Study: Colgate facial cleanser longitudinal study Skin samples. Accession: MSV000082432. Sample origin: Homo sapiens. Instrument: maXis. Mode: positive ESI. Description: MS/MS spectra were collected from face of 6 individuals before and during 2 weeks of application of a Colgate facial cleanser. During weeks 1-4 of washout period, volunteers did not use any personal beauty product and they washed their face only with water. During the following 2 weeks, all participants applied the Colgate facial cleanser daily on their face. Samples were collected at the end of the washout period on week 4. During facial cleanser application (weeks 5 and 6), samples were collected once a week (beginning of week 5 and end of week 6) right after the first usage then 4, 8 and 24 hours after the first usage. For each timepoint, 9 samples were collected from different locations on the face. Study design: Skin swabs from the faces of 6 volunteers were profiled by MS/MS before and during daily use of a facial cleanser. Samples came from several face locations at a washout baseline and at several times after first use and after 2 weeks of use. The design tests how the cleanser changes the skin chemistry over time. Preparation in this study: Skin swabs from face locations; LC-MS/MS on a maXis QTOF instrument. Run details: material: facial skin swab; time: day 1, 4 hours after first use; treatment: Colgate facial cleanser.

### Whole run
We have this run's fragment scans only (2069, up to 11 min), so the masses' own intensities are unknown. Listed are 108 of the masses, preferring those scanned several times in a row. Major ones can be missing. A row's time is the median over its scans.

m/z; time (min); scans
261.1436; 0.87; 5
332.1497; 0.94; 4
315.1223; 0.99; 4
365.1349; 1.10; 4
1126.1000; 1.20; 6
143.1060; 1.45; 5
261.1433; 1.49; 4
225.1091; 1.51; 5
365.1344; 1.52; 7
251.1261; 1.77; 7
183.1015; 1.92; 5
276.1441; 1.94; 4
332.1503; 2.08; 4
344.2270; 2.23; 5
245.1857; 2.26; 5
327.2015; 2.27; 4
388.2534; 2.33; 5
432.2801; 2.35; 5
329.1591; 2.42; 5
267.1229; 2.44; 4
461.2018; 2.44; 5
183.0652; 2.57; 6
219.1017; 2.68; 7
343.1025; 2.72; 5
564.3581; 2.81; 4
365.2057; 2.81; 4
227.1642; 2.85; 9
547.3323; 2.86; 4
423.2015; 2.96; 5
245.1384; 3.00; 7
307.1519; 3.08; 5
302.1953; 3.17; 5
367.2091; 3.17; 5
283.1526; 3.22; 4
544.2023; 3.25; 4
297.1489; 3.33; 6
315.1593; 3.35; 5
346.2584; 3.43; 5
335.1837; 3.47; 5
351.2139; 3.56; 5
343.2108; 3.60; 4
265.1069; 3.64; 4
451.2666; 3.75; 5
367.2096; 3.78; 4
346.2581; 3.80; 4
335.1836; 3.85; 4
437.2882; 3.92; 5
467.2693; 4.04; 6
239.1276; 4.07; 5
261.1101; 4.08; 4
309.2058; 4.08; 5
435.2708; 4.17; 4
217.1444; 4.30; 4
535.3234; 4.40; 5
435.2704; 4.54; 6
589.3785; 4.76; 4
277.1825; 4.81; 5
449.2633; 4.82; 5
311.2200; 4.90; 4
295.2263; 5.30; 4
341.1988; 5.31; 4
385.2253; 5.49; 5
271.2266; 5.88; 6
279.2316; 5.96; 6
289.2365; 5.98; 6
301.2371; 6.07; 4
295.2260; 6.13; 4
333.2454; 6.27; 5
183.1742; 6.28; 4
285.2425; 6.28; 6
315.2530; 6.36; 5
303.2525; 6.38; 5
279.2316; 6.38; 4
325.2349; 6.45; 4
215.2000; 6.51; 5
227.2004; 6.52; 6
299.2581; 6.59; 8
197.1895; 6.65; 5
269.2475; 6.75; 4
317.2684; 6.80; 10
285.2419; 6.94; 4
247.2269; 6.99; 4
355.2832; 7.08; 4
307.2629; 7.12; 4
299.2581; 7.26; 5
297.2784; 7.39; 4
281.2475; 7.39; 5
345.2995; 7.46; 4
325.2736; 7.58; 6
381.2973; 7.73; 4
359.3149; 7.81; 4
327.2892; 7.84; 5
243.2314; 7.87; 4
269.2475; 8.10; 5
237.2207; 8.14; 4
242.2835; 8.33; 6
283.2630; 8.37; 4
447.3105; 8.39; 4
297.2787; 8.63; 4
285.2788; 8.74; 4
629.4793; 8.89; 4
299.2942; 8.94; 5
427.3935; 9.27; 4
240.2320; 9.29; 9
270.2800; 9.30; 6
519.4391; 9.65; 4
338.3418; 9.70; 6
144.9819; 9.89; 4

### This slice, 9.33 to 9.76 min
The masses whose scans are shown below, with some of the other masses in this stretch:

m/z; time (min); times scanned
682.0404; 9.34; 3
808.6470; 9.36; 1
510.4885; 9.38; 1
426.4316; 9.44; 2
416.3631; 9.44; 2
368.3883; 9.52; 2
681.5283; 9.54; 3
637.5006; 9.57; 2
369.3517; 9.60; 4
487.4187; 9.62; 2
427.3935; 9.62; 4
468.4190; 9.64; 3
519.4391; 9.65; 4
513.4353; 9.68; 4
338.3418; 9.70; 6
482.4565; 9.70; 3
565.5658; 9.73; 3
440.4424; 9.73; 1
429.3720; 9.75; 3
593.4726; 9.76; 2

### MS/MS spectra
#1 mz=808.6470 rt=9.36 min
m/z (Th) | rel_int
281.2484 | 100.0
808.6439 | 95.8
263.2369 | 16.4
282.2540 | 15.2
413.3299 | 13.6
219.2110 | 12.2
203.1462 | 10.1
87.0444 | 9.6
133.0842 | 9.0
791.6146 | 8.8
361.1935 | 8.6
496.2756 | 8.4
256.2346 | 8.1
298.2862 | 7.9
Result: By mass alone: 87.0444 C4H7O2+.

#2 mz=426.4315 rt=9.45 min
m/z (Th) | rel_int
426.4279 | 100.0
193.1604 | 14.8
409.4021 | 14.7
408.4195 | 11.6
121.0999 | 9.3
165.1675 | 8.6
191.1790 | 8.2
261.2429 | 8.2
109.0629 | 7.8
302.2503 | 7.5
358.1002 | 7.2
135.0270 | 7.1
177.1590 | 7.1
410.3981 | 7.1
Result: Tentative composition C27H56NO2+. A better scan would help confirm this.

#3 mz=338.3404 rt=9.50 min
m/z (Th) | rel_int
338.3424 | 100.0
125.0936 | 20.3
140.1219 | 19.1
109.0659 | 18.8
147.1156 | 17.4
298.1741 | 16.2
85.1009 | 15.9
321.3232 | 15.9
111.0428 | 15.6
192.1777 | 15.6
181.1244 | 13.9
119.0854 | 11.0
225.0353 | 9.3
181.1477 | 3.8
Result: Tentative composition C22H44NO+. A better scan would help confirm this.

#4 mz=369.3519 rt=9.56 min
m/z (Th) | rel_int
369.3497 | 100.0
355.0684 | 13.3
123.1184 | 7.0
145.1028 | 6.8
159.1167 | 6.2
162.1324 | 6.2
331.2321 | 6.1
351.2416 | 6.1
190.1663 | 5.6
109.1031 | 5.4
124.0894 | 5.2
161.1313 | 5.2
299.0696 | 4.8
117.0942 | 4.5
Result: Ion formula C27H45+; adduct and structure open. A better scan would help confirm this.

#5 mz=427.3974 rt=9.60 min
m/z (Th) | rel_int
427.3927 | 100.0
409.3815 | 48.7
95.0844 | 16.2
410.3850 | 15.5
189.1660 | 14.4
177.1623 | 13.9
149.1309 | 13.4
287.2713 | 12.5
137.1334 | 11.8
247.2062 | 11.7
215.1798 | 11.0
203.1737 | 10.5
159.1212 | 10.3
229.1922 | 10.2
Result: By mass alone: 137.1334 C10H17+.

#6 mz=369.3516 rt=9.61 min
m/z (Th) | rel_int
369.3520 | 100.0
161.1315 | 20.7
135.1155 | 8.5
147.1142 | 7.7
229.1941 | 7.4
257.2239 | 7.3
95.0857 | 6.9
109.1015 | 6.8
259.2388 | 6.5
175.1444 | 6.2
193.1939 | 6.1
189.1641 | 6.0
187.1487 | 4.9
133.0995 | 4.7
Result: [M+H-H2O]+ of C27H46O; probably Cholesterol, CC(C)CCCC(C)C1CCC2C3CC=C4CC(O)CCC4(C)C3CCC12C or a near isomer. Estimated probability 0.82. Class: Steroids and steroid derivatives.
Ranked candidates:
- Cholesterol, CC(C)CCCC(C)C1CCC2C3CC=C4CC(O)CCC4(C)C3CCC12C as [M+H-H2O]+ (40%)
- CCCCCCC(C)C1CCC2C3CC=C4CC(O)CCC4(C)C3CCC12C as [M+H-H2O]+ (8%)
- CC(C)CCCC(C)C1CCC2C3CC=C4CCCC(O)C4(C)C3CCC12C as [M+H-H2O]+ (7%)
- CC(CCC(C)(C)C)C1CCC2C3CC=C4CC(O)CCC4(C)C3CCC12C as [M+H-H2O]+ (5%)
- 5beta-cholestane-3alpha,7alpha-diol, CC(C)CCCC(C)C1CCC2C3C(O)CC4CC(O)CCC4(C)C3CCC12C as [M+H-2H2O]+ (5%)
- none of these (35%)
Annotated peaks:
- 95.0857: C7H11+
- 109.1015: C8H13+
- 135.1155: C10H15+
- 161.1315: C12H17+
- 187.1487: C14H19+
- 189.1641: C14H21+
- 193.1939: C14H25+
- 229.1941: C17H25+
- 369.3520: precursor

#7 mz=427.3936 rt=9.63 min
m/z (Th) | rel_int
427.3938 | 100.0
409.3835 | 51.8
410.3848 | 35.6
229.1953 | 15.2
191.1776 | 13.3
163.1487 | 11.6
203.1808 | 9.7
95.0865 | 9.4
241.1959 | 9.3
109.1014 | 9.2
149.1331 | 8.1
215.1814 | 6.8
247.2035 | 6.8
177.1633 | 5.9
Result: Tentatively obtusifoliol, C=C(CCC(C)C1CCC2(C)C3=C(CCC12C)C1(C)CCC(O)C(C)C1CC3)C(C)C or a related isomer (C30H50O, [M+H]+). Estimated probability 0.51.
Ranked candidates for C30H50O [M+H]+:
- obtusifoliol, C=C(CCC(C)C1CCC2(C)C3=C(CCC12C)C1(C)CCC(O)C(C)C1CC3)C(C)C (39%)
- lanosterol, CC(C)=CCCC(C)C1CCC2(C)C3=C(CCC12C)C1(C)CCC(O)C(C)(C)C1CC3 (11%)
- Citrostadienol, CC=C(CCC(C)C1CCC2C3=CCC4C(C)C(O)CCC4(C)C3CCC21C)C(C)C (11%)
- cycloartenol, CC(C)=CCCC(C)C1CCC2(C)C3CCC4C(C)(C)C(O)CCC45CC35CCC12C (4%)
- CC=C(CCC(C)C1CCC2(C)C3=C(CCC12C)C1(C)CCC(O)CC1CC3)C(C)C (in silico) (3%)
- none of these (32%)
Annotated peaks:
- 95.0865: C7H11+
- 109.1014: C8H13+
- 149.1331: C11H17+
- 163.1487: C12H19+
- 177.1633: C13H21+
- 203.1808: C15H23+
- 229.1953: C17H25+
- 241.1959: C18H25+
- 247.2035: C17H27O+
- 409.3835: C30H49+ (H2O lost)
- 427.3938: precursor

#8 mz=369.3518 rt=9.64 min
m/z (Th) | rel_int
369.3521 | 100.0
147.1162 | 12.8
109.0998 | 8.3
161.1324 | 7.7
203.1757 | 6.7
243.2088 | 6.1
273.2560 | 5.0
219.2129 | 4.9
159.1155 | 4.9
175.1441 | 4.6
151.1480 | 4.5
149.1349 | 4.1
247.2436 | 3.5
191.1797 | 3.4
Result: Ion formula C27H45+; adduct and structure open.

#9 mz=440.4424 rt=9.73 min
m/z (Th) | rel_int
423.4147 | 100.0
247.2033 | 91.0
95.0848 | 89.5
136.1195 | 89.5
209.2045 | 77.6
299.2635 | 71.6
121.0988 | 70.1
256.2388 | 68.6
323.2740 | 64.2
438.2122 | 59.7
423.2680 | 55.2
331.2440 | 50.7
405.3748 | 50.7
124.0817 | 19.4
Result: Tentative composition C28H58NO2+. A better scan would help confirm this.

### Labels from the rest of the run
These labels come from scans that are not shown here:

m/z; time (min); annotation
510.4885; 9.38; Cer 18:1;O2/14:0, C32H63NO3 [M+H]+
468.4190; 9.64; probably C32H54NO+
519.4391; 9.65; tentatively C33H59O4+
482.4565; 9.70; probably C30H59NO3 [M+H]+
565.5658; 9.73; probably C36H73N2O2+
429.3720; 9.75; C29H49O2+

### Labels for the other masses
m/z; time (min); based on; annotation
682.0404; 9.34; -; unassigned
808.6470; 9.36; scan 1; unassigned
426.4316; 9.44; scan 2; tentatively C27H56NO2+
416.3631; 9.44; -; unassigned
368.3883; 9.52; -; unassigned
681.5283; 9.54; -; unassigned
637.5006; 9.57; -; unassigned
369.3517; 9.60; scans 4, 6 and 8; likely Cholesterol or an isomer, C27H46O [M+H-H2O]+
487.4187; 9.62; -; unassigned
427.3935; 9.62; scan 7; tentatively obtusifoliol or an isomer, C30H50O [M+H]+
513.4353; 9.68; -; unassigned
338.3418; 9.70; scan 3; tentatively C22H44NO+
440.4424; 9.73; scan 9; tentatively C28H58NO2+
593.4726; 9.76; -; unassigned